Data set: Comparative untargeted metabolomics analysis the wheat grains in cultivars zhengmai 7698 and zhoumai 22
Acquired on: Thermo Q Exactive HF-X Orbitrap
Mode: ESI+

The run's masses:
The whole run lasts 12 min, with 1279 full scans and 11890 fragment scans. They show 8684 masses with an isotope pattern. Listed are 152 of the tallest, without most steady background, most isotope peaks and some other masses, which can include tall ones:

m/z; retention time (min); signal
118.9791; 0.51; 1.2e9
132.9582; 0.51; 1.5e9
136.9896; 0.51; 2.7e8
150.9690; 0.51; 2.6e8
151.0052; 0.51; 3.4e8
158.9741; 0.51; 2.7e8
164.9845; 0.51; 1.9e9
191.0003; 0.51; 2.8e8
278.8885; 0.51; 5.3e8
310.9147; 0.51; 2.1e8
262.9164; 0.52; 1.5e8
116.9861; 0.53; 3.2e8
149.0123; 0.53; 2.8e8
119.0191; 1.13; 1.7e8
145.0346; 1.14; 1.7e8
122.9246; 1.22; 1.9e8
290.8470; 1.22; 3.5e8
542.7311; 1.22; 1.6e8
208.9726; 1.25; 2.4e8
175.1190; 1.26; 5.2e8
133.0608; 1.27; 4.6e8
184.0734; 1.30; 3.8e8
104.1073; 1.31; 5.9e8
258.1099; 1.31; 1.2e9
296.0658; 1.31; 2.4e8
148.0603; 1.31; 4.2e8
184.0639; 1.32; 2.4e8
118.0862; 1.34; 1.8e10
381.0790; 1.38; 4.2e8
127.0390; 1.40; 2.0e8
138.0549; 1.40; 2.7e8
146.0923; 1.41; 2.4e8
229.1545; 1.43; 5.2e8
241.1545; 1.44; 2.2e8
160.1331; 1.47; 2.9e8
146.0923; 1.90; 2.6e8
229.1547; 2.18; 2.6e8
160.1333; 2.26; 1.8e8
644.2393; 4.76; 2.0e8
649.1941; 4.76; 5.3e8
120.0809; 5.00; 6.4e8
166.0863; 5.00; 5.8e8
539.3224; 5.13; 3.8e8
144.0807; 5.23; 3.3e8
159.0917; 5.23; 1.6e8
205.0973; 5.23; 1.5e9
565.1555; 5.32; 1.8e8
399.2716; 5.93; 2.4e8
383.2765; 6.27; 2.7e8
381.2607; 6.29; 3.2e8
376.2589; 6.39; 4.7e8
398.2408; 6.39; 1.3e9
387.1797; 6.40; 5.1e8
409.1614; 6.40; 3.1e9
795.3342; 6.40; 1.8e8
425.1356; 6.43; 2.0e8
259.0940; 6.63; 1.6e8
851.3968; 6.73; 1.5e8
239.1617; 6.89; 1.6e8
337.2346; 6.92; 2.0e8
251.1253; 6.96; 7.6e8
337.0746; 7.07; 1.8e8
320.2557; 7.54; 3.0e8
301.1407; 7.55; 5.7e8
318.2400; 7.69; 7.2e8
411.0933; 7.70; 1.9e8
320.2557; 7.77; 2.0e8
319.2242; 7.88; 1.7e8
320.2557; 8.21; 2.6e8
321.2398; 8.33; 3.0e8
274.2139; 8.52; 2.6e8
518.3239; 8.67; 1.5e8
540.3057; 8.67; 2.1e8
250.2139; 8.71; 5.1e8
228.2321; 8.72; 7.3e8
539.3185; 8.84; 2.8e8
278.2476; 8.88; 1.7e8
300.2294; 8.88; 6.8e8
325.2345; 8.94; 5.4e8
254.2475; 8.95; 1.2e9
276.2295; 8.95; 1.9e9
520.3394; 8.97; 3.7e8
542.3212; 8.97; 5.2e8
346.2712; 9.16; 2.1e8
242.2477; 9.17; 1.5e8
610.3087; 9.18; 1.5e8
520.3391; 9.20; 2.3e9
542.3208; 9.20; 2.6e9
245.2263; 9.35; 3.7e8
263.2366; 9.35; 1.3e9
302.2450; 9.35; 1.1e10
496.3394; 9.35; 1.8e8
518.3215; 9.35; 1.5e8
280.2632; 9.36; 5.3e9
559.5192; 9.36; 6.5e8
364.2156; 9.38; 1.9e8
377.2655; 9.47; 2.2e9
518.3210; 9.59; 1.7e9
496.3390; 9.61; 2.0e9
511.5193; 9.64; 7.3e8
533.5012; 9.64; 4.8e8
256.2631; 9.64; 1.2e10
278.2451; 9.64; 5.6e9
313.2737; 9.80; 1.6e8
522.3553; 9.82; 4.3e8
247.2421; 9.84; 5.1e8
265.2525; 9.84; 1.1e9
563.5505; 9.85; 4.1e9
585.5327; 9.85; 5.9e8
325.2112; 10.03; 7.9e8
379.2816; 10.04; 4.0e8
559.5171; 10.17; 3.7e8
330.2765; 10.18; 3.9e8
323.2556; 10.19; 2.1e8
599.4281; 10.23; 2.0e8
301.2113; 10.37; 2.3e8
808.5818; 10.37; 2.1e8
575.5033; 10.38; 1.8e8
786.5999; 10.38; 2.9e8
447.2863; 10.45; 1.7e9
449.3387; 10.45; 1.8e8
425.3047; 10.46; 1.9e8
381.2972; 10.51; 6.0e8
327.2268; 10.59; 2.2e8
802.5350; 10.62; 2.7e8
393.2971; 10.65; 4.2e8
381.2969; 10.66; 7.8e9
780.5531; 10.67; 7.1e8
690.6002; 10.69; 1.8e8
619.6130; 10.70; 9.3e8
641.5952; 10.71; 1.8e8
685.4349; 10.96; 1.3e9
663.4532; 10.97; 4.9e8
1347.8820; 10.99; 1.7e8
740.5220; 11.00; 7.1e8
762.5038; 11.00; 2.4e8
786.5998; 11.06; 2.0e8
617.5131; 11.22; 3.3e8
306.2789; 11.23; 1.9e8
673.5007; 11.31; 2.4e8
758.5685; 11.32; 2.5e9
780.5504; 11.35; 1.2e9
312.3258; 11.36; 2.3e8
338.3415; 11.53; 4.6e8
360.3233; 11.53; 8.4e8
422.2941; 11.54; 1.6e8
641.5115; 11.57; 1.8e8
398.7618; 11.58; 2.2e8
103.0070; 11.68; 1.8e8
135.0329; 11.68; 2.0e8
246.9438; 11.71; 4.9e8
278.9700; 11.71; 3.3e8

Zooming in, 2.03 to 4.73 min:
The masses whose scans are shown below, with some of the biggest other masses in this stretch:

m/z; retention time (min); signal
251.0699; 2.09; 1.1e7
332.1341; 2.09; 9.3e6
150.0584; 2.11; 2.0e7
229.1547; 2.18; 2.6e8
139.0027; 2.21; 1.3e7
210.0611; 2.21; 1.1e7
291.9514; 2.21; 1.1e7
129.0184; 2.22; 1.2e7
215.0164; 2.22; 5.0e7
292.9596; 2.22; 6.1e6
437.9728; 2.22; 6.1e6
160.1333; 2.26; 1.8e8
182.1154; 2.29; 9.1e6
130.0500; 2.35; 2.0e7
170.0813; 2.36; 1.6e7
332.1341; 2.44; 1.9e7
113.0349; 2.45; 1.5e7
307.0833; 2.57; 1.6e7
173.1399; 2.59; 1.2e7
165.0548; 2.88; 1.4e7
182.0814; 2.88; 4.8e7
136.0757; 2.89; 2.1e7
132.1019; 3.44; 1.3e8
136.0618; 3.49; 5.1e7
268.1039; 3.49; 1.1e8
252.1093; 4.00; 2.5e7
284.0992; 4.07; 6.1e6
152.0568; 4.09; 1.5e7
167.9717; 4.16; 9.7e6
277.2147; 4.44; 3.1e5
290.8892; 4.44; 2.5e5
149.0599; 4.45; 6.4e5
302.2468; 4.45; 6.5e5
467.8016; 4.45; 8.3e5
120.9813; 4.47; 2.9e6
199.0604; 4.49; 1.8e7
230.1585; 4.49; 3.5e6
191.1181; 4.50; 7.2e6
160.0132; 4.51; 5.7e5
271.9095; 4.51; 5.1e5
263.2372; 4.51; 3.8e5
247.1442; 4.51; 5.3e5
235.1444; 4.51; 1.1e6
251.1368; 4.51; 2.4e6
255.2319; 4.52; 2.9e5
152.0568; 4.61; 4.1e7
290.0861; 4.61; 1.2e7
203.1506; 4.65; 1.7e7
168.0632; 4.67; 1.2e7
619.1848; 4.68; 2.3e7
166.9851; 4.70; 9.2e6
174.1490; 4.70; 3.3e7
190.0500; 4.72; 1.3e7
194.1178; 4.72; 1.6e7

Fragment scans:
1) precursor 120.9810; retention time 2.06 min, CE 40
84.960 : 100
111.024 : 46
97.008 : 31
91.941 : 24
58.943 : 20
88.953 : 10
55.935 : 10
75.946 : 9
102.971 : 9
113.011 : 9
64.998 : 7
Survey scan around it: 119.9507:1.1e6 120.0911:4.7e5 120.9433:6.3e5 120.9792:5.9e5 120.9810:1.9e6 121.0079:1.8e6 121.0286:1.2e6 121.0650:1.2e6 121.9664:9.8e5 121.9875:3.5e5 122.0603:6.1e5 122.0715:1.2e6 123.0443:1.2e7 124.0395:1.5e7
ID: Reads as inorganic or metal-containing ion. (p = 0.80) The spectrum may be mixed.

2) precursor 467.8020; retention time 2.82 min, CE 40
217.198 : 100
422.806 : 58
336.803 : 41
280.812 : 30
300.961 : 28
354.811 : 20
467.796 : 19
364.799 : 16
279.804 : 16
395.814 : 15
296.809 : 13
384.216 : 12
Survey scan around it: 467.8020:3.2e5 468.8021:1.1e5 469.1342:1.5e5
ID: Reads as inorganic or metal-containing ion. (p = 0.80)

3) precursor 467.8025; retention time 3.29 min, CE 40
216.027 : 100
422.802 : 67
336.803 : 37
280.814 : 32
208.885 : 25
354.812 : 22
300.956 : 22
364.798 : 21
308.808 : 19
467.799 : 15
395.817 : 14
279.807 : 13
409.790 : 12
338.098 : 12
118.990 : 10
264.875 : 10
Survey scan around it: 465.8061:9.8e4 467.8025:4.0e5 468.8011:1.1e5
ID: Reads as inorganic or metal-containing ion. (p = 0.80)

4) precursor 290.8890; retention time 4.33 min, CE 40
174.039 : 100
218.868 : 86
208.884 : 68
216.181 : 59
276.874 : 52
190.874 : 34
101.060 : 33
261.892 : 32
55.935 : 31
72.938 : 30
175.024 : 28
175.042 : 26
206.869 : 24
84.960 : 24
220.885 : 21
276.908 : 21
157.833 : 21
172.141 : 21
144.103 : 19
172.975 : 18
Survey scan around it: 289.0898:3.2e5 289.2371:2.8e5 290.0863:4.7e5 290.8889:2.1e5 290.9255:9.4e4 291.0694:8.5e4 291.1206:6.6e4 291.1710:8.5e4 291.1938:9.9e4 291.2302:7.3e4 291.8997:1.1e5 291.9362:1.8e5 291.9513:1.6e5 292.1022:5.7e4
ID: Reads as inorganic or metal-containing ion. (p = 0.80) The spectrum may be mixed.

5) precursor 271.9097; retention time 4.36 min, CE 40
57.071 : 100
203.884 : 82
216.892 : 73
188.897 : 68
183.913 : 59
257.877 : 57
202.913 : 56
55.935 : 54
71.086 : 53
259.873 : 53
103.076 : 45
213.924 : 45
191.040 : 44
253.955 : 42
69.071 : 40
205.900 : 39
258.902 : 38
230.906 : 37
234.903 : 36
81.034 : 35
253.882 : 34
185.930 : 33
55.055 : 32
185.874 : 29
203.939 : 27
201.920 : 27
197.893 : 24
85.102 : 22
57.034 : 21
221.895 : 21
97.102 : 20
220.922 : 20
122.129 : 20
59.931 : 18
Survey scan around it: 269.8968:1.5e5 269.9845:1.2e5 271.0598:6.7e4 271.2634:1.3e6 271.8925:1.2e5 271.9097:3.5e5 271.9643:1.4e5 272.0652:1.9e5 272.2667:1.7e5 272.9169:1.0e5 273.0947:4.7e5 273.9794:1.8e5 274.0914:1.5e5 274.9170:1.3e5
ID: Reads as inorganic or metal-containing ion. (p = 0.80) The spectrum may be mixed.

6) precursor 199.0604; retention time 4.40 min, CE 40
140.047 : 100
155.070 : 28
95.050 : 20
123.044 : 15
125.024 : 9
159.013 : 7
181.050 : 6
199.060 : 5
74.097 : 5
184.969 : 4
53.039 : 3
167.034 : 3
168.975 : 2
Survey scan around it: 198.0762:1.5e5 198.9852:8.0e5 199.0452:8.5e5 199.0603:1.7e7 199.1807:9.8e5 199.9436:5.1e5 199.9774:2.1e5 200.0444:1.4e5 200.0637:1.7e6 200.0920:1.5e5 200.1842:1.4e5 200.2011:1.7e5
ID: [M+H]+ of Syringic acid (C9H10O5); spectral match. COc1cc(C(=O)O)cc(OC)c1O. Compound class: Benzenoids / Benzene and substituted derivatives.
Fragment ions:
  95.050 C6H7O+
  123.044 C7H7O2+ (C2H4O3 lost)
  125.024 C6H5O3+ (C3H6O2 lost)
  140.047 C7H8O3+•
  155.070 C8H11O3+ (CO2 lost)
  167.034 C8H7O4+ (CH4O lost)
  181.050 C9H9O4+ (H2O lost)
  199.060 C9H11O5+ precursor

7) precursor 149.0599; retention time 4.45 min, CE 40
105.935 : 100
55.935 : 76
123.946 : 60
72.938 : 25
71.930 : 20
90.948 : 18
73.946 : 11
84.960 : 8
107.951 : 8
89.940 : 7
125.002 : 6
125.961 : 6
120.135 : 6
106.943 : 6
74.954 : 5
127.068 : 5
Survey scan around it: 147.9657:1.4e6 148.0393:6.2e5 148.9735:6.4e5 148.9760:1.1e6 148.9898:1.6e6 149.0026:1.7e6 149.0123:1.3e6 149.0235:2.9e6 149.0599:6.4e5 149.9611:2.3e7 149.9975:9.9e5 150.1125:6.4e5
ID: Reads as inorganic or metal-containing ion. (p = 0.80) The spectrum may be mixed.

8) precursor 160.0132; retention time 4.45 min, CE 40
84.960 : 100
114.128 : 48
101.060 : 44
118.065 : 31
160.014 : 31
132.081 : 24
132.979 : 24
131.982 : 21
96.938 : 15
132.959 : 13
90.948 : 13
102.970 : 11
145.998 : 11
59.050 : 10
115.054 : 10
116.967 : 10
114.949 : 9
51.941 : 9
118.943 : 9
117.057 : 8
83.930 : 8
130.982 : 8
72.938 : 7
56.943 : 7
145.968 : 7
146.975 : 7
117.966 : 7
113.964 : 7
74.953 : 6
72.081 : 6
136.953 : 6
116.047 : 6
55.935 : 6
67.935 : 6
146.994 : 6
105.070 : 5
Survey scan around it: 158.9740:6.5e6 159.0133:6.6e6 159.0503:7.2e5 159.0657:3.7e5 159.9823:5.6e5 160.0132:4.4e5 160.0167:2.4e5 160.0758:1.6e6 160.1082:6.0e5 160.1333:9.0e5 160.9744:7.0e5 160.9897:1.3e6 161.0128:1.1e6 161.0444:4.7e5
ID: Unassigned. The spectrum may be mixed.

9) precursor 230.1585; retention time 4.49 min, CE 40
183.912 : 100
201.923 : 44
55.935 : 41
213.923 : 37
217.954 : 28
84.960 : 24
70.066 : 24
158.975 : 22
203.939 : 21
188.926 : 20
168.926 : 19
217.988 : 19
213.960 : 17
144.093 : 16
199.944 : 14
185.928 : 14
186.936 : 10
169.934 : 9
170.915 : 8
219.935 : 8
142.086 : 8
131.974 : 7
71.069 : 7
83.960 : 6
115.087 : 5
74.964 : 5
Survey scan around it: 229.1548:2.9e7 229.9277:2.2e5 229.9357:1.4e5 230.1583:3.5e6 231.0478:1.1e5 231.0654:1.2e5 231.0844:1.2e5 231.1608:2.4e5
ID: Ion formula probably C11H21N2O3+. What was isolated is the M+1 isotope of that ion.

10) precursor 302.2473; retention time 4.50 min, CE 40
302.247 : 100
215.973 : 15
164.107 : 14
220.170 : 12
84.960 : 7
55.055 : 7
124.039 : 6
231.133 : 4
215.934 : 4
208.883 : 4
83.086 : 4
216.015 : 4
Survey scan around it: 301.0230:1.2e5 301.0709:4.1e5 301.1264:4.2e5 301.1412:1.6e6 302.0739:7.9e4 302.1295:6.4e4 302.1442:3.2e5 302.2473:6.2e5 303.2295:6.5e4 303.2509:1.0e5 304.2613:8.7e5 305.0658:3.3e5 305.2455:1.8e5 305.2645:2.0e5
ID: Ion formula probably C20H32NO+. This scan alone may not settle the call.

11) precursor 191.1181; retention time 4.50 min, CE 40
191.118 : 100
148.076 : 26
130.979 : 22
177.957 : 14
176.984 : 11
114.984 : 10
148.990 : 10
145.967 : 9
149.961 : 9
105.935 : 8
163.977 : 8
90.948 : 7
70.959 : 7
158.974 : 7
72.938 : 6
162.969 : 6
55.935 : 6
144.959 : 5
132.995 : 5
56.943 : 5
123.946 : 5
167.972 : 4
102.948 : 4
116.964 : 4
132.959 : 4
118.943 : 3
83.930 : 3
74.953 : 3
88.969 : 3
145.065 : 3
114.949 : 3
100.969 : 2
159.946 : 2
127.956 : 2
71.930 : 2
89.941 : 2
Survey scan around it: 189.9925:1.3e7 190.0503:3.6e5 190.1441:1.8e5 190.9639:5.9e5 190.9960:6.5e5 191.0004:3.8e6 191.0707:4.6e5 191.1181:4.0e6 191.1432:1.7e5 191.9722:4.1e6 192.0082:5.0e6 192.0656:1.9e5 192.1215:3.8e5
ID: Reads as inorganic or metal-containing ion. (p = 0.80) The spectrum may be mixed.

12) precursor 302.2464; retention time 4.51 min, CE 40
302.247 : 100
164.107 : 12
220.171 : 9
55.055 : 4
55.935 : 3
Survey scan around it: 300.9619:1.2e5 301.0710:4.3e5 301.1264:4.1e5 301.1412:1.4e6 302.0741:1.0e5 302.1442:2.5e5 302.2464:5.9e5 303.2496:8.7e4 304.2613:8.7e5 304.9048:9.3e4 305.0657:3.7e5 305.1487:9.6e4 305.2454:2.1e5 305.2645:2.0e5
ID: Ion formula probably C20H32NO+. This scan alone may not settle the call. (p = 0.86).
Fragment ions:
  55.055 C4H7+
  164.107 C10H14NO+
  220.171 C14H22NO+ (C6H10 lost)
  302.247 C20H32NO+ precursor
Structure candidates for C20H31NO [M+H]+, most likely first:
  7-cyclohexyliminodispiro[5.1.58.16]tetradecan-14-one, O=C1C2(CCCCC2)C(=NC2CCCCC2)C12CCCCC2, p=19%
  N-cyclohexyl-4-heptylbenzamide, CCCCCCCc1ccc(C(=O)NC2CCCCC2)cc1, p=3%
  3-(4-tert-butylphenyl)-N-cyclohexyl-N-methylpropanamide, CN(C(=O)CCc1ccc(C(C)(C)C)cc1)C1CCCCC1, p=3%
  something else, p=75%

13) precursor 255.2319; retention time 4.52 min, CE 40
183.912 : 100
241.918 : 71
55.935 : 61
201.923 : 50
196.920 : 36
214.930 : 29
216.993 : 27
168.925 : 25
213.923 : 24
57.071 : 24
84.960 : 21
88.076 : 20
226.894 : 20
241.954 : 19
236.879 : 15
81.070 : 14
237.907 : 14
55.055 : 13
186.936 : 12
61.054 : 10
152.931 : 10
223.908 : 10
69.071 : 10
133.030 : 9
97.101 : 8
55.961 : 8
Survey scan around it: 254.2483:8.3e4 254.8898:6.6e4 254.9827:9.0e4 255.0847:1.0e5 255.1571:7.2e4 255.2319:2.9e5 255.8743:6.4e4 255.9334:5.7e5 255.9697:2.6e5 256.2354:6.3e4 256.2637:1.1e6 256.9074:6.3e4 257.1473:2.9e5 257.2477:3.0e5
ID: Ion formula probably C16H31O2+. The call may need more than this one scan. Some main peaks are unassigned, so the spectrum may be mixed. The spectrum may be mixed.

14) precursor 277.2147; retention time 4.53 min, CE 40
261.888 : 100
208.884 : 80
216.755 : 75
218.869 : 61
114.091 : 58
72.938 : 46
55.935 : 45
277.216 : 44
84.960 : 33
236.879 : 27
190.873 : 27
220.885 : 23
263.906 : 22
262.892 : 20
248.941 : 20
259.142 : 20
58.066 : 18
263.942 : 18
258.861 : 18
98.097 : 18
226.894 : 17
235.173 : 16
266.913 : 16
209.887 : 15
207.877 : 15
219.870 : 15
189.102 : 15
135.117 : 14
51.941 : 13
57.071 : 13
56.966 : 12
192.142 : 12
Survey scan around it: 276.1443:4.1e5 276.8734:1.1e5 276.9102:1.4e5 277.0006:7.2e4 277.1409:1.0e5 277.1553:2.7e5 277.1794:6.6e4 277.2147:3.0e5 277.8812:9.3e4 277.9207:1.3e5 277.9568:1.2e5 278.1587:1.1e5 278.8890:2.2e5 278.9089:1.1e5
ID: Reads as inorganic or metal-containing ion. (p = 0.80) The spectrum may be mixed.

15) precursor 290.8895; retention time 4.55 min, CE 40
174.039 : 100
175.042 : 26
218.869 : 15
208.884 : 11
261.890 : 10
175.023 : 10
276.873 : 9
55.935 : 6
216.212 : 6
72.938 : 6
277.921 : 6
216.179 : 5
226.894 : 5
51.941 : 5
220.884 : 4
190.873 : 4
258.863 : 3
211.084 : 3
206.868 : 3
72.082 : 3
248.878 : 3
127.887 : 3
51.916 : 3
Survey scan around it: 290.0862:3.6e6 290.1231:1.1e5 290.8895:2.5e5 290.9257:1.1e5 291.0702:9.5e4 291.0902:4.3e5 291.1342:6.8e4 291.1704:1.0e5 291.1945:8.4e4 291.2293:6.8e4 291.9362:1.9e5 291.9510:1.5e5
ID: Reads as inorganic or metal-containing ion. (p = 0.80) The spectrum may be mixed.

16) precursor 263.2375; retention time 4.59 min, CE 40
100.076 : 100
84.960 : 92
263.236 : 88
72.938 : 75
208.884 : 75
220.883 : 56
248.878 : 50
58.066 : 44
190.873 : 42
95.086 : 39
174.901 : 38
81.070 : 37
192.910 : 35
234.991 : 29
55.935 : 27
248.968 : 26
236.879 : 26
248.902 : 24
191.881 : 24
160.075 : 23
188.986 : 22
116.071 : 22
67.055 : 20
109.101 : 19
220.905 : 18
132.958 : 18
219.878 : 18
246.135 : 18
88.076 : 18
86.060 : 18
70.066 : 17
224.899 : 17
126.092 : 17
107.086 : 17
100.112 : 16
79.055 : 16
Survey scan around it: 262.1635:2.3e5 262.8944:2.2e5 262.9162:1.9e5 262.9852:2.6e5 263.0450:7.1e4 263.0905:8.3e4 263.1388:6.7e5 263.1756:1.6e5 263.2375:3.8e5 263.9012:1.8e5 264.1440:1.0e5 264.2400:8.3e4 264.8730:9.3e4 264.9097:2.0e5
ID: Fragments with one fitting formula: 109.101 C8H13+, 107.086 C8H11+, 95.086 C7H11+, 81.070 C6H9+, 79.055 C6H7+, 67.055 C5H7+, 58.066 C3H8N+. The spectrum may be mixed.

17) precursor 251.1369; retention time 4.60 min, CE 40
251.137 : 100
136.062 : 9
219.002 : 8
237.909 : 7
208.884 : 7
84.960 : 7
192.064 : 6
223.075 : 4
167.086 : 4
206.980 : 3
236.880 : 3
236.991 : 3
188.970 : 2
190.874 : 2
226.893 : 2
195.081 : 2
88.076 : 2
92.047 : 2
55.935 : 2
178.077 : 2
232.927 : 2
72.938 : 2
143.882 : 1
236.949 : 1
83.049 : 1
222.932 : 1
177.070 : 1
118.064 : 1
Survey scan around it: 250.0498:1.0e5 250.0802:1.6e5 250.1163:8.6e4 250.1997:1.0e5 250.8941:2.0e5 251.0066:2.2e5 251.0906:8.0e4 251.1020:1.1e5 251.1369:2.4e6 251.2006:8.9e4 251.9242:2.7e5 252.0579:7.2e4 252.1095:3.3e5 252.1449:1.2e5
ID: Composition C11H20N2NaO3+; not identified further. This ion alone may not settle the call.

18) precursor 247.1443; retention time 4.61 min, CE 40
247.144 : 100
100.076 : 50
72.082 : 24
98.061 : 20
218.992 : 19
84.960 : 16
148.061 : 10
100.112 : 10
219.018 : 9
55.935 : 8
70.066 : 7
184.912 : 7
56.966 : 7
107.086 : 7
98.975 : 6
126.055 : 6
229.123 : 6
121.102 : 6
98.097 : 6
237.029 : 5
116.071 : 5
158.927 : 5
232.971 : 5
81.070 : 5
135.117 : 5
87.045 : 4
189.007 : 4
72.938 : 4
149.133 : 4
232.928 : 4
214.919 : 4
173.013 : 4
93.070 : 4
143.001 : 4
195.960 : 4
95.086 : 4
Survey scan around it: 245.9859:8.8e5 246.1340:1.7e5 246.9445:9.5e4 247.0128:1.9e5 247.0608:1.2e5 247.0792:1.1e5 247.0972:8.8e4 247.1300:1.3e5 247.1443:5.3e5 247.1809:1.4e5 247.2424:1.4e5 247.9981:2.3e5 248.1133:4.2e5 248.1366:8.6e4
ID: Ion formula probably C14H19N2O2+. (p = 0.52) The spectrum may be mixed.
Fragment ions:
  70.066 C4H8N+
  72.082 C4H10N+
  81.070 C6H9+
  87.045 C4H7O2+
  93.070 C7H9+
  95.086 C7H11+
  98.061 C5H8NO+
  98.097 C6H12N+
  100.076 C5H10NO+
  100.112 C6H14N+
  107.086 C8H11+
  116.071 C5H10NO2+
  121.102 C9H13+
  126.055 C6H8NO2+
  135.117 C10H15+
  149.133 C11H17+ (C3H2N2O2 lost)
  247.144 C14H19N2O2+ precursor

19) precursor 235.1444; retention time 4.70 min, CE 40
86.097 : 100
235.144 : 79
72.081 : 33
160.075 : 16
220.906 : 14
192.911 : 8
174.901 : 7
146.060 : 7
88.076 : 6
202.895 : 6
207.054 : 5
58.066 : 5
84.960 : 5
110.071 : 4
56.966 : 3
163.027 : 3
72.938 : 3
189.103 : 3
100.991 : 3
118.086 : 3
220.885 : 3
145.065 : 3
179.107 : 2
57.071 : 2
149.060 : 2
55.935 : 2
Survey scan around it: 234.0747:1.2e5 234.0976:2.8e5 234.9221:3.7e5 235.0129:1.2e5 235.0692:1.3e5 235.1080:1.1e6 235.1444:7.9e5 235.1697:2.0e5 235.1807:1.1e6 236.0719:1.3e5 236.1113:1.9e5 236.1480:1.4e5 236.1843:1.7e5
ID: Tentatively CC(O)CNCCc1c[nH]c2ccc(O)cc12 or a related isomer (C13H18N2O2, [M+H]+). This scan alone may not settle the call. (p = 0.54) The spectrum may be mixed.
Fragment ions:
  58.066 C3H8N+
  72.081 C4H10N+
  86.097 C5H12N+
  88.076 C4H10NO+
  146.060 C9H8NO+ (C4H11NO lost)
  160.075 C10H10NO+ (C3H9NO lost)
  235.144 C13H19N2O2+ precursor
Structure candidates for C13H18N2O2 [M+H]+, most likely first:
  CC(O)CNCCc1c[nH]c2ccc(O)cc12, p=9%
  CC(CO)NCCc1c[nH]c2ccc(O)cc12, p=9%
  something else, p=82%

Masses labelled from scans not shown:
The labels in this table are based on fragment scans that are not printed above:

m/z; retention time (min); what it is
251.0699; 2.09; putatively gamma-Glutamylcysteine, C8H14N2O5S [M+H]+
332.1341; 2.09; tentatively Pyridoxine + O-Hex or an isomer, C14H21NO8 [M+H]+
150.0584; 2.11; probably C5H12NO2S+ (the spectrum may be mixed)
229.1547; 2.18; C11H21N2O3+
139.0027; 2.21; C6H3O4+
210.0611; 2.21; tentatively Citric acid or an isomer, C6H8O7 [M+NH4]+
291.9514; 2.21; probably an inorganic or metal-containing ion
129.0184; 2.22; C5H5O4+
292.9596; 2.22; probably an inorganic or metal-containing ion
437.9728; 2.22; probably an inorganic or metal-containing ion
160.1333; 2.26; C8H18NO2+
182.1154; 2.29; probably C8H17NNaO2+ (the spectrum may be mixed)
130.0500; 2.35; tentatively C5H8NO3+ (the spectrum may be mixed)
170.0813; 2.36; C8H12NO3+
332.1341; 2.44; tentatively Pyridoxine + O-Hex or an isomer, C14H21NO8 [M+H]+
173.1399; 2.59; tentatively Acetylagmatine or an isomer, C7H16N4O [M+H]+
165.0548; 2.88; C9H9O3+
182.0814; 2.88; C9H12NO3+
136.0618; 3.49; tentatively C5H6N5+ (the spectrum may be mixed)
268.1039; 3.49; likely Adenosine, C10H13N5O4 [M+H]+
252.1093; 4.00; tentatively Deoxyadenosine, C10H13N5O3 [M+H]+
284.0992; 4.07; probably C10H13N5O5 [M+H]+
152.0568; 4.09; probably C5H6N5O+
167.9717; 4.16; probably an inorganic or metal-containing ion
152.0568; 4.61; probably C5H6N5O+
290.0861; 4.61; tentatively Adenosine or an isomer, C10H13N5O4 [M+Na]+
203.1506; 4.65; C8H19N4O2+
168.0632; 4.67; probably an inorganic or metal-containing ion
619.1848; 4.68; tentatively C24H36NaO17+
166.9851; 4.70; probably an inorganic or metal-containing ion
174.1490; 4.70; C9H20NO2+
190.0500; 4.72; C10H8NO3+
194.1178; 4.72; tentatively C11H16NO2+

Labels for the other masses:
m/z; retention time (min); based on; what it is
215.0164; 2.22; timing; probably [M+Na]+ of the molecule that gives 210.0611 (tentatively Citric acid or an isomer)
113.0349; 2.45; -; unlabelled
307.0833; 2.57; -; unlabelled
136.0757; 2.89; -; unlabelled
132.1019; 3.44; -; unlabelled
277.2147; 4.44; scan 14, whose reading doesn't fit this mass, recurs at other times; unlabelled (perhaps background, or a peak's tail)
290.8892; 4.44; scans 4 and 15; probably an inorganic or metal-containing ion
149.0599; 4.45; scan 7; probably an inorganic or metal-containing ion
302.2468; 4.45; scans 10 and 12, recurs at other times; tentatively C20H32NO+ (perhaps background, or a peak's tail)
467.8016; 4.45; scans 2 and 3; probably an inorganic or metal-containing ion
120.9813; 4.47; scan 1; probably an inorganic or metal-containing ion
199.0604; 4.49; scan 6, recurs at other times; putatively Syringic acid, C9H10O5 [M+H]+ (perhaps background, or a peak's tail)
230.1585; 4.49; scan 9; perhaps an isotope peak of C11H21N2O3+
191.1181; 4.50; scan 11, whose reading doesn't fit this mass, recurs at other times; unlabelled (perhaps background, or a peak's tail)
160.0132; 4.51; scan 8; unlabelled
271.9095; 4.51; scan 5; probably an inorganic or metal-containing ion
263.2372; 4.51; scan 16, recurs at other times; unlabelled (perhaps background, or a peak's tail)
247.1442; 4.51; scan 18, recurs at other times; tentatively C14H19N2O2+ (the spectrum may be mixed) (perhaps background, or a peak's tail)
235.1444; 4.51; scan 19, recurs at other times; tentatively CC(O)CNCCc1c[nH]c2ccc(O)cc12 or an isomer, C13H18N2O2 [M+H]+ (the spectrum may be mixed) (perhaps background, or a peak's tail)
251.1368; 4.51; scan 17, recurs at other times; probably C11H20N2NaO3+ (perhaps background, or a peak's tail)
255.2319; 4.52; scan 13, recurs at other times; tentatively C16H31O2+ (the spectrum may be mixed) (perhaps background, or a peak's tail)

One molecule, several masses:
- At 2.21 min, 2 masses probably come from one molecule, tentatively Citric acid or an isomer (C6H8O7): 210.0611 [M+NH4]+ and 215.0164 [M+Na]+.